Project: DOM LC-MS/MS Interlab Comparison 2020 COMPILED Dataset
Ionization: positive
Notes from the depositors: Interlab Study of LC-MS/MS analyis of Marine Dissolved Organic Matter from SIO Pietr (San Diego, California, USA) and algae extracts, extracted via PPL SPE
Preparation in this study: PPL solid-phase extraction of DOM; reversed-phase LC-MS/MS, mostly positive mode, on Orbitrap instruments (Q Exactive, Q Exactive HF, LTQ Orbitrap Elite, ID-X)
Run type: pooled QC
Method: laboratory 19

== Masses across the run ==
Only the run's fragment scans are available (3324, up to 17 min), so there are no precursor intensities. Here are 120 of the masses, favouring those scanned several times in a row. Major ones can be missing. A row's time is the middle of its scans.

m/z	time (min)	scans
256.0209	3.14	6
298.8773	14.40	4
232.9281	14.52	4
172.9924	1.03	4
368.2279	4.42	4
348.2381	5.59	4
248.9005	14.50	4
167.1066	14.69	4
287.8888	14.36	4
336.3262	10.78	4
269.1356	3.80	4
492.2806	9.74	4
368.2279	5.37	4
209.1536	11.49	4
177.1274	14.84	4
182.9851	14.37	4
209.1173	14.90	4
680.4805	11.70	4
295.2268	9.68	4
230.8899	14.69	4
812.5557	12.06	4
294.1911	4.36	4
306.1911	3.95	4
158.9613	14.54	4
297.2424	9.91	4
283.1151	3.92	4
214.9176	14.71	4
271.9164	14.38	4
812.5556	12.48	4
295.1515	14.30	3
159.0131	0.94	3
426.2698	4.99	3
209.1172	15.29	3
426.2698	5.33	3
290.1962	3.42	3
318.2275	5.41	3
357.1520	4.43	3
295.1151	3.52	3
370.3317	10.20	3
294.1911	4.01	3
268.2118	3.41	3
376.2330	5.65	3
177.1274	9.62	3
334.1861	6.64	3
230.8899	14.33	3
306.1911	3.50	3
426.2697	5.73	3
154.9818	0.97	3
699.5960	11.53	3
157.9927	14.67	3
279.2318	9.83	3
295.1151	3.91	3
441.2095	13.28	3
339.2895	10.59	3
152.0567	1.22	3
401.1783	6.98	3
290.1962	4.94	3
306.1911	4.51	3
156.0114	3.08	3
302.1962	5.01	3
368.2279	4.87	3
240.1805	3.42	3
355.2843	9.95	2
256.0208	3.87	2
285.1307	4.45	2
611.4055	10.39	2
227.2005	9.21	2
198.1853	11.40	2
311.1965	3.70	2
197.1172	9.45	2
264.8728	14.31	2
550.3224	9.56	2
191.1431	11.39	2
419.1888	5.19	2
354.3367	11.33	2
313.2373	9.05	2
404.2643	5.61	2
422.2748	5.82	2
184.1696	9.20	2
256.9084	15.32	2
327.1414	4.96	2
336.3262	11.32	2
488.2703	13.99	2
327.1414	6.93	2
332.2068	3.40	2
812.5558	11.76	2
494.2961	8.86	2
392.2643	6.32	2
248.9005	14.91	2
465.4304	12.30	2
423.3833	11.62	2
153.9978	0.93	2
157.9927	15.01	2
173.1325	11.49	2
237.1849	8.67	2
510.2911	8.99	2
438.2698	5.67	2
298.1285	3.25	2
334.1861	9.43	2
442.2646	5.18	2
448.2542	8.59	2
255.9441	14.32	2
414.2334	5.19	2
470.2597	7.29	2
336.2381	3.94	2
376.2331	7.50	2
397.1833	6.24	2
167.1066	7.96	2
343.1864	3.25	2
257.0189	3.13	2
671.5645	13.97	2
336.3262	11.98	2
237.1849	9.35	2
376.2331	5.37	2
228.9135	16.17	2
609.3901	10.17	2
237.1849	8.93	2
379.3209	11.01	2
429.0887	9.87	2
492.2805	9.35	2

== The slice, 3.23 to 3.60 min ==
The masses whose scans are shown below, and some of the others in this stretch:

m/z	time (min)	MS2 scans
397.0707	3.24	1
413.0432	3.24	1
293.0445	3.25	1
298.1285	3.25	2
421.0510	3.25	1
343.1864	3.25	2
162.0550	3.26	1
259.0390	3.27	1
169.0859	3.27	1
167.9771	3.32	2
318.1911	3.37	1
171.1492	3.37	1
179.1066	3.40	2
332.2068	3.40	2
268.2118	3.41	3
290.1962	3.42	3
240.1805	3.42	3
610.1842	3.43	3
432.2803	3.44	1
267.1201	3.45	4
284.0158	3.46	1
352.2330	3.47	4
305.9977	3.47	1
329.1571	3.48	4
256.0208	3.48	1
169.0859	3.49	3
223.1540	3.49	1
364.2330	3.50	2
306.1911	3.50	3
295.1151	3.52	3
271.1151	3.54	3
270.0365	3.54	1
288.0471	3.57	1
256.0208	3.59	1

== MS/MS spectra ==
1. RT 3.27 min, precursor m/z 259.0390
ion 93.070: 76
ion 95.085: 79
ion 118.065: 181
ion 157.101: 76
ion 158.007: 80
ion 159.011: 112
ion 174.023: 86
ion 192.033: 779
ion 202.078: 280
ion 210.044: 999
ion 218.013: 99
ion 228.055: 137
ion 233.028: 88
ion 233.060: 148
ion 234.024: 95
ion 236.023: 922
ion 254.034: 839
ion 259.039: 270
By mass alone: 118.065 C8H8N+, 95.085 C7H11+, 93.070 C7H9+. No formula scored well. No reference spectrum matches.

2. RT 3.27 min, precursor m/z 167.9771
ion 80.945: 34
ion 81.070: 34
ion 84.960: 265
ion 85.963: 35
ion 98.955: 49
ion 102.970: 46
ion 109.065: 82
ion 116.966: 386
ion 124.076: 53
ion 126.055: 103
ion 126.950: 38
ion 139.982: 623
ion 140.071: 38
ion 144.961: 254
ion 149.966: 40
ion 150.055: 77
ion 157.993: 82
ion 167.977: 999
Mass differences fit CO to 139.982. No formula scored well. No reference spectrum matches.

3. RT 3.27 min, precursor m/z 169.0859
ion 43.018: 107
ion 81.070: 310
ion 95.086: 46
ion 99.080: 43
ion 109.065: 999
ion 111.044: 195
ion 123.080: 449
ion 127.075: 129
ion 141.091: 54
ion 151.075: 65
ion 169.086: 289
Ion formula C9H13O3+; adduct and structure open. Confidence 1.00.
Peak assignments: 169.086 = C9H13O3+ precursor; 151.075 = C9H11O2+ (H2O lost); 141.091 = C8H13O2+ (CO lost); 127.075 = C7H11O2+ (C2H2O lost); 111.044 = C6H7O2+ (C3H6O lost); 109.065 = C7H9O+ (C2H4O2 lost); 99.080 = C6H11O+ (C3H2O2 lost); 95.086 = C7H11+ (C2H2O3 lost); 81.070 = C6H9+ (C3H4O3 lost); 43.018 = C2H3O+ (C7H10O2 lost)

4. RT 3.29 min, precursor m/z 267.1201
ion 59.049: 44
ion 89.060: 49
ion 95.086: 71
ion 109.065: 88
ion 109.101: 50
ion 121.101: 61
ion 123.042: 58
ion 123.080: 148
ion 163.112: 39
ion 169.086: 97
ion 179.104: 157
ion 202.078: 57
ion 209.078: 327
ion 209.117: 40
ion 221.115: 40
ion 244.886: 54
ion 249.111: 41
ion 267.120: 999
Likely formula C12H20O5 ([M+Na]+, ion C12H20NaO5+). Confidence 0.78.
Peak assignments: 267.120 = C12H20NaO5+ precursor; 221.115 = C11H18NaO3+ (CH2O2 lost); 209.117 = C12H17O3+; 209.078 = C9H14NaO4+ (C3H6O lost); 179.104 = C9H16NaO2+ (C3H4O3 lost); 169.086 = C9H13O3+ (C3H7NaO2 lost); 163.112 = C11H15O+; 109.101 = C8H13+ (C4H7NaO5 lost); 109.065 = C7H9O+ (C5H11NaO4 lost); 95.086 = C7H11+ (C5H9NaO5 lost); 89.060 = C4H9O2+ (C8H11NaO3 lost); 59.049 = C3H7O+

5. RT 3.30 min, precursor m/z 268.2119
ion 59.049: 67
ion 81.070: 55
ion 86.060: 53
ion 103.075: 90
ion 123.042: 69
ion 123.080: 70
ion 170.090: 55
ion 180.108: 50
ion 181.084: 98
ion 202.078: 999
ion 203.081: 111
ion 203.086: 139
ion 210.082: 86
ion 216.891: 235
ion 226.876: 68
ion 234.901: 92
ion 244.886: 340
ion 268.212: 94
Best ion formula, uncertain: C12H30NO5+. A better scan would help confirm this. Some main peaks are unassigned, so the spectrum may be mixed.

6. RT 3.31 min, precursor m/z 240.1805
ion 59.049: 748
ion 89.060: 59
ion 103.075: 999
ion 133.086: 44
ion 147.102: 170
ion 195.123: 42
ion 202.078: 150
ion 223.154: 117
Tetraglyme, COCCOCCOCCOCCOC; C10H22O5, [M+NH4]+. No standard was run. Confidence 0.98.
Peak assignments: 223.154 = C10H23O5+ (NH3 lost); 195.123 = C8H19O5+ (C2H7N lost); 147.102 = C7H15O3+ (piece *CCOCCOCCOC); 103.075 = C5H11O2+ (piece *CCOCCOC); 89.060 = C4H9O2+ (piece *COCCOC); 59.049 = C3H7O+
Structure candidates for C10H22O5 [M+NH4]+, most likely first: Tetraglyme, COCCOCCOCCOCCOC, p=98%; other, p=2%

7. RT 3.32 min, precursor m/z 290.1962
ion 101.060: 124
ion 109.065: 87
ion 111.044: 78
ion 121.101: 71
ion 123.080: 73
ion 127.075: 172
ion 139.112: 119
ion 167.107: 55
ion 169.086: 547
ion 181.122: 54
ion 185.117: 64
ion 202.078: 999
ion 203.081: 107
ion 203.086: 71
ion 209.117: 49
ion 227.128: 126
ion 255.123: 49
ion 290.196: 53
Best ion formula, uncertain: C14H28NO5+. Another ion of the same compound would help confirm this. Some main peaks are unassigned, so the spectrum may be mixed.

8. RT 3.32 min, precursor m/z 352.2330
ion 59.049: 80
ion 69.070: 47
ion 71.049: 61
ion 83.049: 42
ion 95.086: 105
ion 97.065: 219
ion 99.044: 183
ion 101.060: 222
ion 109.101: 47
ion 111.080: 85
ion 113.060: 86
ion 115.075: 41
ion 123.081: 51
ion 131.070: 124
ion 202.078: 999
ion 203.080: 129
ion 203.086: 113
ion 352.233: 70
Best ion formula, uncertain: C16H34NO7+. This spectrum alone may not be enough to confirm it. Some main peaks are unassigned, so the spectrum may be mixed.

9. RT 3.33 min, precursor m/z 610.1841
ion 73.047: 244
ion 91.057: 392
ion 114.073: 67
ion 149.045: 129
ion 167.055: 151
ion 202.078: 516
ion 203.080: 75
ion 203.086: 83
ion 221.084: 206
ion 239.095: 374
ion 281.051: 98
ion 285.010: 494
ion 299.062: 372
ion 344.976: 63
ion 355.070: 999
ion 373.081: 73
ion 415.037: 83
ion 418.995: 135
Likely siloxane background ion. Confidence 0.95.

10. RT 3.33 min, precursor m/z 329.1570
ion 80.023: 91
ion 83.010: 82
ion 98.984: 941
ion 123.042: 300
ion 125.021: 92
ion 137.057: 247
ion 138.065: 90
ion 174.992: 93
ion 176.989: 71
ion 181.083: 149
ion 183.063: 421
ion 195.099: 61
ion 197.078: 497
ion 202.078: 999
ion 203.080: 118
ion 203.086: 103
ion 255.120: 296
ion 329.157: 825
Best ion formula, uncertain: C14H26NaO7+. Confidence 0.65.
Peak assignments: 329.157 = C14H26NaO7+ precursor; 255.120 = C11H20NaO5+ (C3H6O2 lost); 197.078 = C8H14NaO4+ (C6H12O3 lost); 195.099 = C9H16NaO3+ (C5H10O4 lost); 183.063 = C7H12NaO4+ (C7H14O3 lost); 181.083 = C8H14NaO3+ (C6H12O4 lost); 137.057 = C6H10NaO2+ (C8H16O5 lost); 125.021 = C4H6NaO3+; 83.010 = C2H4NaO2+

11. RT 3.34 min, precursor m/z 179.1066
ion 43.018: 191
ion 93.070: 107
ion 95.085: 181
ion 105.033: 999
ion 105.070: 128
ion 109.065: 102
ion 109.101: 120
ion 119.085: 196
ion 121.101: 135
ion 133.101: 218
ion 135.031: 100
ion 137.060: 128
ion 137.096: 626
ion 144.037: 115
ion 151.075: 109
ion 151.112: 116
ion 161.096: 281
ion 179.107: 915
Ion formula C11H15O2+; adduct and structure open. Confidence 1.00.
Peak assignments: 179.107 = C11H15O2+ precursor; 161.096 = C11H13O+ (H2O lost); 151.112 = C10H15O+ (CO lost); 151.075 = C9H11O2+ (C2H4 lost); 137.060 = C8H9O2+ (C3H6 lost); 133.101 = C10H13+ (CH2O2 lost); 119.085 = C9H11+ (C2H4O2 lost); 109.101 = C8H13+ (C3H2O2 lost); 109.065 = C7H9O+ (C4H6O lost); 105.070 = C8H9+ (C3H6O2 lost); 105.033 = C7H5O+ (C4H10O lost); 95.085 = C7H11+ (C4H4O2 lost); 93.070 = C7H9+ (C4H6O2 lost); 43.018 = C2H3O+ (C9H12O lost)

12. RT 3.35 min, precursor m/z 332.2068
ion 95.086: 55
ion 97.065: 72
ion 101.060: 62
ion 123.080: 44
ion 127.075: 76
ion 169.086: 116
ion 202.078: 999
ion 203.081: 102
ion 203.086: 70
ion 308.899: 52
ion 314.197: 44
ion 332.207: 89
Best ion formula, uncertain: C16H30NO6+. This spectrum alone may not be enough to confirm it. Some main peaks are unassigned, so the spectrum may be mixed.

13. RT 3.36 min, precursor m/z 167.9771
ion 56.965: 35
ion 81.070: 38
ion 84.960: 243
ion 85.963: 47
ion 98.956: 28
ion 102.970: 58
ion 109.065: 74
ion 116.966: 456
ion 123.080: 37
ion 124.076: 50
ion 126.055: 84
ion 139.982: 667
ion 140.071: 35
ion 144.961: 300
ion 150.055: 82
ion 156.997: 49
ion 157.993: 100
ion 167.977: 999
Mass differences fit CO to 139.982. No formula scored well. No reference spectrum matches.

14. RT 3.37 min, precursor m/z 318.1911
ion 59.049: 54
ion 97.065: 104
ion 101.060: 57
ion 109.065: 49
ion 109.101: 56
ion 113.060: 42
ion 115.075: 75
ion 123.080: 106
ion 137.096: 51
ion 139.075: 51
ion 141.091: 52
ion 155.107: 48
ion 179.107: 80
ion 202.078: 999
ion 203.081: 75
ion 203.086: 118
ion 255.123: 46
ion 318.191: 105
Best ion formula, uncertain: C15H28NO6+. This spectrum alone may not be enough to confirm it. Some main peaks are unassigned, so the spectrum may be mixed.

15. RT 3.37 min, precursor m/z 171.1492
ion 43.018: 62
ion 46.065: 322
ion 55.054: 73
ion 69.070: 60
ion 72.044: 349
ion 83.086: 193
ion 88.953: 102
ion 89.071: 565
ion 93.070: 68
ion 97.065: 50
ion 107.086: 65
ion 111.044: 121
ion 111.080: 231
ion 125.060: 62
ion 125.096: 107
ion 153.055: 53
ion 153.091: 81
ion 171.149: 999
Likely formula C9H18N2O ([M+H]+, ion C9H19N2O+). Confidence 0.95.
Peak assignments: 171.149 = C9H19N2O+ precursor; 111.080 = C7H11O+ (C2H8N2 lost); 107.086 = C8H11+; 97.065 = C6H9O+ (C3H10N2 lost); 93.070 = C7H9+; 89.071 = C3H9N2O+ (C6H10 lost); 83.086 = C6H11+ (C3H8N2O lost); 72.044 = C3H6NO+ (C6H13N lost); 69.070 = C5H9+ (C4H10N2O lost); 55.054 = C4H7+ (C5H12N2O lost); 46.065 = C2H8N+ (C7H11NO lost); 43.018 = C2H3O+ (C7H16N2 lost)
Structure candidates for C9H18N2O [M+H]+, most likely first: 3-Cyclohexyl-1,1-dimethylurea, CN(C)C(=O)NC1CCCCC1, p=38%; other, p=62%

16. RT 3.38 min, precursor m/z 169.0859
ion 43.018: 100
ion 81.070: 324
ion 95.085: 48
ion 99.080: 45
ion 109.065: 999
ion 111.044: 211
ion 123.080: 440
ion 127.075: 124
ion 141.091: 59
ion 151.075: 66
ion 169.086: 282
Ion formula C9H13O3+; adduct and structure open. Confidence 1.00.
Peak assignments: 169.086 = C9H13O3+ precursor; 151.075 = C9H11O2+ (H2O lost); 141.091 = C8H13O2+ (CO lost); 127.075 = C7H11O2+ (C2H2O lost); 111.044 = C6H7O2+ (C3H6O lost); 109.065 = C7H9O+ (C2H4O2 lost); 99.080 = C6H11O+ (C3H2O2 lost); 95.085 = C7H11+ (C2H2O3 lost); 81.070 = C6H9+ (C3H4O3 lost); 43.018 = C2H3O+ (C7H10O2 lost)

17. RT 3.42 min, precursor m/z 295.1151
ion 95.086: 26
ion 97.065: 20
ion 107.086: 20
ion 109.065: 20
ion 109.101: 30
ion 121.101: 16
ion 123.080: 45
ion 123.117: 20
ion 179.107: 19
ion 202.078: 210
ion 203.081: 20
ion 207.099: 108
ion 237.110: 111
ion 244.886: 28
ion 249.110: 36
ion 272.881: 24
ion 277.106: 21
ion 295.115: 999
Best ion formula, uncertain: C13H20NaO6+. Confidence 0.63.
Peak assignments: 295.115 = C13H20NaO6+ precursor; 249.110 = C12H18NaO4+ (CH2O2 lost); 237.110 = C11H18NaO4+ (C2H2O2 lost); 207.099 = C10H16NaO3+ (C3H4O3 lost); 179.107 = C11H15O2+ (C2H5NaO4 lost); 109.101 = C8H13+ (C5H7NaO6 lost); 109.065 = C7H9O+ (C6H11NaO5 lost); 107.086 = C8H11+ (C5H9NaO6 lost); 97.065 = C6H9O+ (C7H11NaO5 lost); 95.086 = C7H11+

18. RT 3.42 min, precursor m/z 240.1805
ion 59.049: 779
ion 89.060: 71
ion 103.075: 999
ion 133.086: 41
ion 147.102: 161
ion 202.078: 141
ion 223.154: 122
Tetraglyme, COCCOCCOCCOCCOC; C10H22O5, [M+NH4]+. No standard was run. Confidence 0.98.
Peak assignments: 223.154 = C10H23O5+ (NH3 lost); 147.102 = C7H15O3+ (piece *CCOCCOCCOC); 103.075 = C5H11O2+ (piece *CCOCCOC); 89.060 = C4H9O2+ (piece *COCCOC); 59.049 = C3H7O+
Structure candidates for C10H22O5 [M+NH4]+, most likely first: Tetraglyme, COCCOCCOCCOCCOC, p=98%; other, p=2%

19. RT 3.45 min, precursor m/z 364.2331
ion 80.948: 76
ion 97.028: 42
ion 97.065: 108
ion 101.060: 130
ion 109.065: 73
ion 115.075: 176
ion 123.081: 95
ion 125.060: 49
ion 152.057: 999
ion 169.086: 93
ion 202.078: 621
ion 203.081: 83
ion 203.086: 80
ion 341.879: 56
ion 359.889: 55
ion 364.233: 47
Best ion formula, uncertain: C17H34NO7+. Another ion of the same compound would help confirm this.

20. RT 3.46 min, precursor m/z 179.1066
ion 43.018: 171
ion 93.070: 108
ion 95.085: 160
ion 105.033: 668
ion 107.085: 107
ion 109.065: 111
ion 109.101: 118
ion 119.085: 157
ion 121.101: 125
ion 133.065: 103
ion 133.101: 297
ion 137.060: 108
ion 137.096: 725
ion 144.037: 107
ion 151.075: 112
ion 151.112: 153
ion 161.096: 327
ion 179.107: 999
Ion formula C11H15O2+; adduct and structure open. Confidence 1.00. Likely class: Organooxygen compounds.
Peak assignments: 179.107 = C11H15O2+ precursor; 161.096 = C11H13O+ (H2O lost); 151.112 = C10H15O+ (CO lost); 151.075 = C9H11O2+ (C2H4 lost); 137.060 = C8H9O2+ (C3H6 lost); 133.101 = C10H13+ (CH2O2 lost); 133.065 = C9H9O+ (C2H6O lost); 119.085 = C9H11+ (C2H4O2 lost); 109.101 = C8H13+ (C3H2O2 lost); 109.065 = C7H9O+ (C4H6O lost); 107.085 = C8H11+ (C3H4O2 lost); 105.033 = C7H5O+ (C4H10O lost); 95.085 = C7H11+ (C4H4O2 lost); 93.070 = C7H9+ (C4H6O2 lost); 43.018 = C2H3O+ (C9H12O lost)

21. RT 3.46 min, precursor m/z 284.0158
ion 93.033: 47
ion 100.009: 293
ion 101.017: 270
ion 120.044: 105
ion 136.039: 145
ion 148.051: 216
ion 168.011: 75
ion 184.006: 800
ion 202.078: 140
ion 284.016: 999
[M+H]+ of C10H9N3O3S2; a weak lead is N-[4-(1,3-thiazol-2-ylsulfamoyl)phenyl]formamide, O=CNc1ccc(S(=O)(=O)Nc2nccs2)cc1 or something close to it. Confidence 0.52.
Peak assignments: 284.016 = C10H10N3O3S2+ precursor; 184.006 = C7H6NO3S+ (C3H4N2S lost); 168.011 = C7H6NO2S+ (C3H4N2OS lost); 148.051 = C7H6N3O+ (C3H4O2S2 lost); 136.039 = C7H6NO2+ (C3H4N2OS2 lost); 120.044 = C7H6NO+ (C3H4N2O2S2 lost); 101.017 = C3H5N2S+ (C7H5NO3S lost); 93.033 = C6H5O+ (C4H5N3O2S2 lost)
Structure candidates for C10H9N3O3S2 [M+H]+, most likely first: N-[4-(1,3-thiazol-2-ylsulfamoyl)phenyl]formamide, O=CNc1ccc(S(=O)(=O)Nc2nccs2)cc1, p=43%; other, p=57%

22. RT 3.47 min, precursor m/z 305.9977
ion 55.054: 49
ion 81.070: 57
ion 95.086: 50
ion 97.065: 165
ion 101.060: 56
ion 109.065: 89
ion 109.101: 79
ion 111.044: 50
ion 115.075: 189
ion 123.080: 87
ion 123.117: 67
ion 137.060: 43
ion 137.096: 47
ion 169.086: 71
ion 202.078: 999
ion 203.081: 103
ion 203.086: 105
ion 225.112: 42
Comes out with scan 21, and the two masses fit one molecule, C10H9N3O3S2, as [M+H]+ there and [M+Na]+ here. The ion is then C10H9N3NaO3S2+.

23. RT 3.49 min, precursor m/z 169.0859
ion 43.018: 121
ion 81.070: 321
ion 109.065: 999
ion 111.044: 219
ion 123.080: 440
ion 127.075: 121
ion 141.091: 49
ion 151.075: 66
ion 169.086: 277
Ion formula C9H13O3+; adduct and structure open. Confidence 1.00.
Peak assignments: 169.086 = C9H13O3+ precursor; 151.075 = C9H11O2+ (H2O lost); 141.091 = C8H13O2+ (CO lost); 127.075 = C7H11O2+ (C2H2O lost); 111.044 = C6H7O2+ (C3H6O lost); 109.065 = C7H9O+ (C2H4O2 lost); 81.070 = C6H9+ (C3H4O3 lost); 43.018 = C2H3O+ (C7H10O2 lost)

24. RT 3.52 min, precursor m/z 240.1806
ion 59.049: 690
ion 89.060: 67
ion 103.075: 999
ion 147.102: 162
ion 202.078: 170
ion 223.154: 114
Tetraglyme, COCCOCCOCCOCCOC; C10H22O5, [M+NH4]+. No standard was run. Confidence 0.98.
Peak assignments: 223.154 = C10H23O5+ (NH3 lost); 147.102 = C7H15O3+ (piece *CCOCCOCCOC); 103.075 = C5H11O2+ (piece *CCOCCOC); 89.060 = C4H9O2+ (piece *COCCOC); 59.049 = C3H7O+
Structure candidates for C10H22O5 [M+NH4]+, most likely first: Tetraglyme, COCCOCCOCCOCCOC, p=98%; other, p=2%

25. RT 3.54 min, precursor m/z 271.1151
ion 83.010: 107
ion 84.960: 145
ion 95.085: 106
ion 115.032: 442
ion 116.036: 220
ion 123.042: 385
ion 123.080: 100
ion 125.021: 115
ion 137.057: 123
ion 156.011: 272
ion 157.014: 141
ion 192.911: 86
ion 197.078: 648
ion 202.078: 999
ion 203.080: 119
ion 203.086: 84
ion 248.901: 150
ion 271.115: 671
Best ion formula, uncertain: C11H20NaO6+. This spectrum alone may not be enough to confirm it.

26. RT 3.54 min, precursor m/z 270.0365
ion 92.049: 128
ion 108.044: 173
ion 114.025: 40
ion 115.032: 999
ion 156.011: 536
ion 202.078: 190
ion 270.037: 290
Likely formula C10H11N3O2S2 ([M+H]+, ion C10H12N3O2S2+). Confidence 0.95.
Peak assignments: 270.037 = C10H12N3O2S2+ precursor; 156.011 = C6H6NO2S+ (C4H6N2S lost); 115.032 = C4H7N2S+ (C6H5NO2S lost); 108.044 = C6H6NO+ (C4H6N2OS2 lost); 92.049 = C6H6N+ (C4H6N2O2S2 lost)
Structure candidates for C10H11N3O2S2 [M+H]+, most likely first: Sulfasomizole, Cc1cc(NS(=O)(=O)c2ccc(N)cc2)sn1, p=22%; Sulfamethylthiazole, Cc1csc(NS(=O)(=O)c2ccc(N)cc2)n1, p=9%; 4-amino-N-(5-methyl-1,3-thiazol-2-yl)benzenesulfonamide, Cc1cnc(NS(=O)(=O)c2ccc(N)cc2)s1, p=4%; other, p=65%

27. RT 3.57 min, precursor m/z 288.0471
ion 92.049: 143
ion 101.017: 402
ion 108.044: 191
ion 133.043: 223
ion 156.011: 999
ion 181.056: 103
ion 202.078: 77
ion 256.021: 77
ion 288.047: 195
Likely formula C10H13N3O3S2 ([M+H]+, ion C10H14N3O3S2+). Confidence 0.98. Likely class: Benzene and substituted derivatives.
Peak assignments: 288.047 = C10H14N3O3S2+ precursor; 256.021 = C9H10N3O2S2+ (CH4O lost); 181.056 = C9H11NOS+•; 156.011 = C6H6NO2S+ (C4H8N2OS lost); 133.043 = C4H9N2OS+ (C6H5NO2S lost); 108.044 = C6H6NO+ (C4H8N2O2S2 lost); 101.017 = C3H5N2S+ (C7H9NO3S lost); 92.049 = C6H6N+ (C4H8N2O3S2 lost)

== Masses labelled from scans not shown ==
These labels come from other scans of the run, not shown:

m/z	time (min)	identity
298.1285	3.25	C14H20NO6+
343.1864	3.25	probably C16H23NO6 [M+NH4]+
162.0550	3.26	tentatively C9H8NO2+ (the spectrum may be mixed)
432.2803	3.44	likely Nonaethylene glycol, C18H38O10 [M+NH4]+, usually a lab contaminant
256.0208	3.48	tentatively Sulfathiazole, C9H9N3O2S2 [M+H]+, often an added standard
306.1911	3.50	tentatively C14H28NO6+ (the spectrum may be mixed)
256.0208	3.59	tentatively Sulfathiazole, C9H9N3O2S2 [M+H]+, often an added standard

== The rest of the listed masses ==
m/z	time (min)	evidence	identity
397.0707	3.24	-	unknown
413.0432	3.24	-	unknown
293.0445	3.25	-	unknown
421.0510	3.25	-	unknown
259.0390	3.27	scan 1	unknown
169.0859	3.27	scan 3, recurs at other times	C9H13O3+ (perhaps background, or a peak's tail)
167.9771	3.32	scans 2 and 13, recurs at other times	unknown (perhaps background, or a peak's tail)
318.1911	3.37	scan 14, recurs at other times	tentatively C15H28NO6+ (the spectrum may be mixed) (perhaps background, or a peak's tail)
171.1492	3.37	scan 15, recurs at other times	probably C9H18N2O [M+H]+ (perhaps background, or a peak's tail)
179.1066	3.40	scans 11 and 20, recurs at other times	C11H15O2+ (perhaps background, or a peak's tail)
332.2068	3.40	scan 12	tentatively C16H30NO6+ (the spectrum may be mixed)
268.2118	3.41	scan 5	tentatively C12H30NO5+ (the spectrum may be mixed)
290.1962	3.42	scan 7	tentatively C14H28NO5+ (the spectrum may be mixed)
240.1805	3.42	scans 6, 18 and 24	Tetraglyme, C10H22O5 [M+NH4]+, usually a lab contaminant
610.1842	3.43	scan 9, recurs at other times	probably a siloxane background ion (perhaps background, or a peak's tail)
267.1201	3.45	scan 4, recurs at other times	probably C12H20O5 [M+Na]+ (perhaps background, or a peak's tail)
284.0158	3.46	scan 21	tentatively N-[4-(1,3-thiazol-2-ylsulfamoyl)phenyl]formamide or an isomer, C10H9N3O3S2 [M+H]+
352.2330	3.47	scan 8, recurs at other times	tentatively C16H34NO7+ (the spectrum may be mixed) (perhaps background, or a peak's tail)
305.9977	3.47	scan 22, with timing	probably [M+Na]+ of the molecule that gives 284.0158 (C10H9N3O3S2)
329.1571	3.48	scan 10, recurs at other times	tentatively C14H26NaO7+ (perhaps background, or a peak's tail)
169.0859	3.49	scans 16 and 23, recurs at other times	C9H13O3+ (perhaps background, or a peak's tail)
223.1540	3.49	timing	probably [M+H]+ of the molecule that gives 240.1805 (Tetraglyme), usually a lab contaminant
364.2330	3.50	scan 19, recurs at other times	tentatively C17H34NO7+ (perhaps background, or a peak's tail)
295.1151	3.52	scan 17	tentatively C13H20NaO6+
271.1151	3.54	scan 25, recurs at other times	tentatively C11H20NaO6+ (perhaps background, or a peak's tail)
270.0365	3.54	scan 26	probably C10H11N3O2S2 [M+H]+
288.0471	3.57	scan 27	probably C10H13N3O3S2 [M+H]+

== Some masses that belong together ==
- At 3.42 min, 2 masses probably come from one molecule, Tetraglyme (C10H22O5), usually a lab contaminant: 240.1805 [M+NH4]+ and 223.1540 [M+H]+.
- At 3.46 min, 2 masses probably come from one molecule, tentatively N-[4-(1,3-thiazol-2-ylsulfamoyl)phenyl]formamide or an isomer (C10H9N3O3S2): 284.0158 [M+H]+ and 305.9977 [M+Na]+.